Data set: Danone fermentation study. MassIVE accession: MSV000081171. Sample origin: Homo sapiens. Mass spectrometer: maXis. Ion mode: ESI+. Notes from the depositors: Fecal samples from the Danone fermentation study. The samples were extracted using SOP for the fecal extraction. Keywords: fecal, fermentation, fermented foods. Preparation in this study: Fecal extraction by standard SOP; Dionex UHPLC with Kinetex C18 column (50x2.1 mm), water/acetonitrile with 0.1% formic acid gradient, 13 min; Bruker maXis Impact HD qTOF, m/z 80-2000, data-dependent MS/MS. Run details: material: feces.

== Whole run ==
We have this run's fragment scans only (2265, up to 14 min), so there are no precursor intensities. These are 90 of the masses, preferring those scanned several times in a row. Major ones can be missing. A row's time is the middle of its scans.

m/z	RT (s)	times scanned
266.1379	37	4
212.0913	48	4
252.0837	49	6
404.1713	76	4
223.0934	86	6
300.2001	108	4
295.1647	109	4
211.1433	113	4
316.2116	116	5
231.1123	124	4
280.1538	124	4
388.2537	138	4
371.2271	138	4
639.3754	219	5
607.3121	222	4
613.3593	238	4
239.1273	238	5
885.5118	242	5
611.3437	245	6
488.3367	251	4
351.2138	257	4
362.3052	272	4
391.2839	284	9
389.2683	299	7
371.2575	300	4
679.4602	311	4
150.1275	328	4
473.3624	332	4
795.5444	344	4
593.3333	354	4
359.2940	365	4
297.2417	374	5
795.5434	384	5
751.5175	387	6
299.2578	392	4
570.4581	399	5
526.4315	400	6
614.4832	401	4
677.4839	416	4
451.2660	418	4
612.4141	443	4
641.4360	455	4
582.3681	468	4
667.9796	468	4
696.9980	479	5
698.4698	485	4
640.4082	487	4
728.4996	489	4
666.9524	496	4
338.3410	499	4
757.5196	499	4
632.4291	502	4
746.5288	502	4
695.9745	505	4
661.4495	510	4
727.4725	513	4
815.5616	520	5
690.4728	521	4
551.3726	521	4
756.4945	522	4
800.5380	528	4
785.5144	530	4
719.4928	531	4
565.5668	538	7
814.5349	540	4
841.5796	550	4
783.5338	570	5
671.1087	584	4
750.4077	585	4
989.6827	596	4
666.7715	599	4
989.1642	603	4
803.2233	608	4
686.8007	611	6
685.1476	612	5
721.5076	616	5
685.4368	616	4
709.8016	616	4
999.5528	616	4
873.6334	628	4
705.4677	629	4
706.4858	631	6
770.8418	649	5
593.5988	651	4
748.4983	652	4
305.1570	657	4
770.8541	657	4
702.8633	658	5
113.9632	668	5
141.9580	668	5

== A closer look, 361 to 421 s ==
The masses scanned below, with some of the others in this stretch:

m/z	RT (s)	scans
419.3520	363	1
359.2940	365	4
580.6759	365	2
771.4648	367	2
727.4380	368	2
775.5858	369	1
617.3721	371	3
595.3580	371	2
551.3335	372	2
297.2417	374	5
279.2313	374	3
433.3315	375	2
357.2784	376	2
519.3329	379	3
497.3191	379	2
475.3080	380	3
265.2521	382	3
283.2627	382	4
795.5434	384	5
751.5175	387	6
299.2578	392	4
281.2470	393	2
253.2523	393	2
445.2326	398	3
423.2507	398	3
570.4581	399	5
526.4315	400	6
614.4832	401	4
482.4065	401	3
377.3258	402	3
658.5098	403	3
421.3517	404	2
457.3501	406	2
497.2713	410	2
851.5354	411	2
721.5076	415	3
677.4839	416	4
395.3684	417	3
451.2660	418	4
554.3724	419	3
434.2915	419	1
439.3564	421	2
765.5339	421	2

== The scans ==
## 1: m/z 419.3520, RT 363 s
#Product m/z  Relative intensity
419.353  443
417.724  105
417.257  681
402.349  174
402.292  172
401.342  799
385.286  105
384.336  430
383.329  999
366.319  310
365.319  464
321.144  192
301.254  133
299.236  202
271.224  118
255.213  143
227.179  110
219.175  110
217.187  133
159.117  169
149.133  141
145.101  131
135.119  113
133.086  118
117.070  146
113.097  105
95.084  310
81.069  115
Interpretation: Composition C27H47O3+; not identified further. Confidence 0.99.
Peak formulas, by exact mass: 81.069: C6H9+ | 95.084: C7H11+ | 117.070: C9H9+ | 145.101: C11H13+ | 149.133: C11H17+ | 219.175: C15H23O+ | 227.179: C17H23+ | 365.319: C27H41+ | 383.329: C27H43O+ | 384.336: C27H44O+• | 401.342: C27H45O2+ | 402.349: C27H46O2+• | 419.353: C27H47O3+ (precursor)

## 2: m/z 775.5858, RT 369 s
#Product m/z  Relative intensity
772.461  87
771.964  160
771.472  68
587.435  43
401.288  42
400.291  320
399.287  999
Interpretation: Composition C48H80NaO6+; not identified further. Confidence 1.00.

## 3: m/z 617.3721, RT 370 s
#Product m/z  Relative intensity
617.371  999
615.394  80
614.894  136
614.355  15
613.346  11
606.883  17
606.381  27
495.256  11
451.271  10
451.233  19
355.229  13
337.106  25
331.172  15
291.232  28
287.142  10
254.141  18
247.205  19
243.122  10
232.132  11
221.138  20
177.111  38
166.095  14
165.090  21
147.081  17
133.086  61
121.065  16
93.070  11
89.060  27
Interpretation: Low-mass fragments fit 133.086 C6H13O3+, 121.065 C8H9O+, 93.070 C7H9+, 89.060 C4H9O2+. Commonly read as 133.086 (polyethylene glycol unit), 89.060 (polyethylene glycol unit), though other structures fit.

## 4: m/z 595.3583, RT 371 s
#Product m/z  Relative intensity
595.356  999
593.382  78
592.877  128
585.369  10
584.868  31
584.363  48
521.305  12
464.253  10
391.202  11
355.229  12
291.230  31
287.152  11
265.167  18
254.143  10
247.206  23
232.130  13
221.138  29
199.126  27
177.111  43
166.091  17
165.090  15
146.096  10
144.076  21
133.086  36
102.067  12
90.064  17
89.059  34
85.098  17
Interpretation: Low-mass fragments fit 146.096 C10H12N+, 133.086 C6H13O3+, 89.059 C4H9O2+. Commonly read as 133.086 (polyethylene glycol unit), 89.059 (polyethylene glycol unit), though other structures fit.

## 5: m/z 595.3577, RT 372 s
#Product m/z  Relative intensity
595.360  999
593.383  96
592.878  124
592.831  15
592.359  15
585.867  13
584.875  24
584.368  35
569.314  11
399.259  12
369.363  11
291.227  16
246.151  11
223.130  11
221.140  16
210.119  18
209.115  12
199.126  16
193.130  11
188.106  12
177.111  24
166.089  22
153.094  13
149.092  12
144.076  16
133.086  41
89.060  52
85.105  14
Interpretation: Low-mass fragments fit 144.076 C5H10N3O2+, 133.086 C6H13O3+, 89.060 C4H9O2+. Commonly read as 133.086 (polyethylene glycol unit), 89.060 (polyethylene glycol unit), though other structures fit.

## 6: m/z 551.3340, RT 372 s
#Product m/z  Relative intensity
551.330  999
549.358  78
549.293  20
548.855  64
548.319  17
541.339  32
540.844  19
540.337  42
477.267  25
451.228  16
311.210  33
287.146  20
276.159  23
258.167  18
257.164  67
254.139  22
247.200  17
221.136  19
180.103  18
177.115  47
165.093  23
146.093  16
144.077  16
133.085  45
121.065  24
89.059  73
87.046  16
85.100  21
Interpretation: Low-mass fragments fit 121.065 C8H9O+, 89.059 C4H9O2+, 85.100 C6H13+. Commonly read as 89.059 (polyethylene glycol unit), though other structures fit.

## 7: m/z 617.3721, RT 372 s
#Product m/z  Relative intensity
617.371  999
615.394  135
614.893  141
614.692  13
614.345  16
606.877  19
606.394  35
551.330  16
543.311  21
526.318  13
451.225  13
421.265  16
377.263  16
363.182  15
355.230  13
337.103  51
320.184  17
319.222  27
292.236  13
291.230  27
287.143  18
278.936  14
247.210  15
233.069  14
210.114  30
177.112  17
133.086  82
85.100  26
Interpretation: Low-mass fragments fit 133.086 C6H13O3+. Commonly read as 133.086 (polyethylene glycol unit), though other structures fit.

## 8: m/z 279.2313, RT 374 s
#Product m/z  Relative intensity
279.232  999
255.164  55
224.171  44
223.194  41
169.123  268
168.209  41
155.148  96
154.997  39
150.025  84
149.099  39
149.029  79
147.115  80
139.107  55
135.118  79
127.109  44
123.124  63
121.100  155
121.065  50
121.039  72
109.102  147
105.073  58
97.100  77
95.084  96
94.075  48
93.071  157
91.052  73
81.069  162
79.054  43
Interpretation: Composition C18H31O2+; not identified further.

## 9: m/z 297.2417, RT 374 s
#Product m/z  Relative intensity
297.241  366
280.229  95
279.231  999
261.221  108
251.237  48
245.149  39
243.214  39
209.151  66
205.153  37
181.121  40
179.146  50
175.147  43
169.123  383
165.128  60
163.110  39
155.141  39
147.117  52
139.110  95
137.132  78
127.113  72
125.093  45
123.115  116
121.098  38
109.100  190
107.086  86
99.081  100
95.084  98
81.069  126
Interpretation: Ion C18H33O3+, likely [M+H]+ of C18H32O3; structure open. This scan alone may not settle the call. Confidence 0.83.
Peak formulas, by exact mass: 95.084: C7H11+ | 109.100: C8H13+ | 137.132: C10H17+ | 147.117: C11H15+ | 165.128: C11H17O+ | 181.121: C11H17O2+ | 251.237: C17H31O+ | 261.221: C18H29O+ | 279.231: C18H31O2+ | 297.241: C18H33O3+ (precursor)

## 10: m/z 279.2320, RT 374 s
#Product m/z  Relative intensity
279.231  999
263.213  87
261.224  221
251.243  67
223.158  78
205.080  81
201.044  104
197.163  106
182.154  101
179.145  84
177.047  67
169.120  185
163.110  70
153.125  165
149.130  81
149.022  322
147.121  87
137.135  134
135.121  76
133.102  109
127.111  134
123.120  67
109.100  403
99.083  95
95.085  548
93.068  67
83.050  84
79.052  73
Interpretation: Elutes with scan 9, and the two masses fit one molecule, C18H32O3, as [M+H]+ there and [M+H-H2O]+ here. The ion is then C18H31O2+.

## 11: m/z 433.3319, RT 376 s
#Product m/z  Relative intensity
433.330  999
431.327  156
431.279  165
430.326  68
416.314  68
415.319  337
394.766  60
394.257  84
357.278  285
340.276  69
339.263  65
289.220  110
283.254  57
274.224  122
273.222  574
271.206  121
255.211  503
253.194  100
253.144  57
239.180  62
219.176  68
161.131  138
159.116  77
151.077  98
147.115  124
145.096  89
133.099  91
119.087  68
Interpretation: Composition C27H45O4+; not identified further.

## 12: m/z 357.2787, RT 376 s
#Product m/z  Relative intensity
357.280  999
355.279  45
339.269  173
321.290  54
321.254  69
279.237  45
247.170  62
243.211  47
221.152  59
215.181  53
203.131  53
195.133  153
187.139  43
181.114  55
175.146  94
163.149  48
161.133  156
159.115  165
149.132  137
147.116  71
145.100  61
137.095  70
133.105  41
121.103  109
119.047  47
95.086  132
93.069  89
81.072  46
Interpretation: Composition C24H37O2+; not identified further.

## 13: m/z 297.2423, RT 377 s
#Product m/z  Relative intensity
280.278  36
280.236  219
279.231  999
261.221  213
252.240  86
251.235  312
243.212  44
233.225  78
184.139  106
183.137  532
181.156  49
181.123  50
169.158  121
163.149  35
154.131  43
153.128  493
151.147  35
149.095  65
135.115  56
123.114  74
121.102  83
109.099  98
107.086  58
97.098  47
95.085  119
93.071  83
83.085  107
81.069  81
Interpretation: Ion C18H33O3+, likely [M+H]+ of C18H32O3; structure open. Confidence 0.85.
Peak formulas, by exact mass: 81.069: C6H9+ | 83.085: C6H11+ | 95.085: C7H11+ | 107.086: C8H11+ | 121.102: C9H13+ | 149.095: C10H13O+ | 153.128: C10H17O+ | 169.158: C11H21O+ | 183.137: C11H19O2+ | 233.225: C17H29+ | 251.235: C17H31O+ | 261.221: C18H29O+ | 279.231: C18H31O2+

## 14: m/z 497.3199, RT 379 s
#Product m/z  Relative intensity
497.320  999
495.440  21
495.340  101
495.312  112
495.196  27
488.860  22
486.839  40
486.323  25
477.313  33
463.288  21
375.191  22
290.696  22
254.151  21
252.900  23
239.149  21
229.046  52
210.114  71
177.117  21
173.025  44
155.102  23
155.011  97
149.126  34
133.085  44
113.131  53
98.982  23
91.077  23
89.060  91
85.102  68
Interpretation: Neutral losses: HF to 477.313. Low-mass fragments fit 89.060 C4H9O2+. Commonly read as 89.060 (polyethylene glycol unit), though other structures fit.

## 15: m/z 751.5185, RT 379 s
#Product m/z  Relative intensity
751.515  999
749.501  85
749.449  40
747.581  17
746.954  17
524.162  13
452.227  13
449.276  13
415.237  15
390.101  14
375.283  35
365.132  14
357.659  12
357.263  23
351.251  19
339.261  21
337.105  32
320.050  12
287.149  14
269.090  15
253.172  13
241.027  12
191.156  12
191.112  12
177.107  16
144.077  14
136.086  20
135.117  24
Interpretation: Ion formula probably C37H76NaO13+. Another ion of the same compound would help confirm this.

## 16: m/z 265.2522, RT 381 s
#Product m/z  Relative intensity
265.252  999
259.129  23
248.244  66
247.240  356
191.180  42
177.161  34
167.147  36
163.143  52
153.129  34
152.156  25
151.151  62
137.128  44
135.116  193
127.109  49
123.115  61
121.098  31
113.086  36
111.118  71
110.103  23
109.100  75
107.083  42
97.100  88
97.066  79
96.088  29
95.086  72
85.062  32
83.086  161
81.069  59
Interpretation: Composition C18H33O+; not identified further. This scan alone may not settle the call.

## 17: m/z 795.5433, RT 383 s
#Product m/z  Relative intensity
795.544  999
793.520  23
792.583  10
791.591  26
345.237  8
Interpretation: Ion formula probably C39H80NaO14+. Another ion of the same compound would help confirm this.

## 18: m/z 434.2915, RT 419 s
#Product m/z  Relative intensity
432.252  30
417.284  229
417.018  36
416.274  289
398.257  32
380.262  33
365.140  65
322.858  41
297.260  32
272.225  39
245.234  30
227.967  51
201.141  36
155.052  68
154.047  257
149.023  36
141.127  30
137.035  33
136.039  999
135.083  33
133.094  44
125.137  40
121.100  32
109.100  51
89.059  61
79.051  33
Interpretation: Ion formula probably C25H40NO5+. Confidence 0.59.
Peak formulas, by exact mass: 136.039: C7H6NO2+ | 417.284: C25H39NO4+•
Ranked candidates for C25H39NO5 [M+H]+: 3-Nitrobenzyl 3-oxooctadecanoate, CCCCCCCCCCCCCCCC(=O)CC(=O)OCc1cccc([N+](=O)[O-])c1, p=0.20 | Flavichalasine F, COC1CC(=O)C23C(=O)NC(CC(C)C)C2C(C)C(C)=CC3C=C(C)CCC(O)C1O, p=0.03 | other, p=0.77

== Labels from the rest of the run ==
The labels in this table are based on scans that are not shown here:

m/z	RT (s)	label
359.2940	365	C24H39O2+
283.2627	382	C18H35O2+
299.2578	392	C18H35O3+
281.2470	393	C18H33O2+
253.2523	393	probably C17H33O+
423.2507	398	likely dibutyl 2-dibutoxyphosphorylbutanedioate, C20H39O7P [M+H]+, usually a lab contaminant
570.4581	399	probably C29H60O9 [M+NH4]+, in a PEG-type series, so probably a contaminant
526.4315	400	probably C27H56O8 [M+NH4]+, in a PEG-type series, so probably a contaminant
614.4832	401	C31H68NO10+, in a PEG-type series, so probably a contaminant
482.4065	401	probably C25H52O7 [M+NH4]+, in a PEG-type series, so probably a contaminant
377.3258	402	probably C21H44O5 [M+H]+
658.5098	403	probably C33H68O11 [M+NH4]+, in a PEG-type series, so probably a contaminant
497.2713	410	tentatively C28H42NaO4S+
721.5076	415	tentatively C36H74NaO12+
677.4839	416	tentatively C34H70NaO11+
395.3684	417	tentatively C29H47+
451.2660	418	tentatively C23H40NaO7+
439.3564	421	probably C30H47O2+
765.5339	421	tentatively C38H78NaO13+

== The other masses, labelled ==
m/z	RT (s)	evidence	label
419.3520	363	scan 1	C27H47O3+
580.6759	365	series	probably a PEG-type polymer or detergent, in a series 44.026 Da apart in neutral mass
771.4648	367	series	probably a PEG-type polymer or detergent, in a series 44.026 Da apart in neutral mass
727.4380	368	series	probably a PEG-type polymer or detergent, in a series 44.026 Da apart in neutral mass
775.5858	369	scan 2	C48H80NaO6+
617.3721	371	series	probably a PEG-type polymer or detergent, in a series 44.026 Da apart in neutral mass
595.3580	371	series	probably a PEG-type polymer or detergent, in a series 44.026 Da apart in neutral mass
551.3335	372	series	probably a PEG-type polymer or detergent, in a series 44.026 Da apart in neutral mass
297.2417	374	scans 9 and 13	probably C18H32O3 [M+H]+
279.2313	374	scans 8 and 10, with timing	probably [M+H-H2O]+ of the molecule that gives 297.2417 (C18H32O3)
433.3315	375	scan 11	probably C27H45O4+
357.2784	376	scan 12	probably C24H37O2+
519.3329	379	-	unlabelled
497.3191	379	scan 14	unlabelled
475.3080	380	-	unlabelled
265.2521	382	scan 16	probably C18H33O+
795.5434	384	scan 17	tentatively C39H80NaO14+
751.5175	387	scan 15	tentatively C37H76NaO13+
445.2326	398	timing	probably [M+Na]+ of the molecule that gives 423.2507 (likely dibutyl 2-dibutoxyphosphorylbutanedioate), usually a lab contaminant
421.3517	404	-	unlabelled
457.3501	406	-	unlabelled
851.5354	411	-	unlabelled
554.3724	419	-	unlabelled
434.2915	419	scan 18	tentatively C25H40NO5+

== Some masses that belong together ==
- At 374 s, 2 masses probably come from one molecule, C18H32O3: 297.2417 [M+H]+ and 279.2313 [M+H-H2O]+.
- At 398 s, 2 masses probably come from one molecule, likely dibutyl 2-dibutoxyphosphorylbutanedioate (C20H39O7P), usually a lab contaminant: 423.2507 [M+H]+ and 445.2326 [M+Na]+.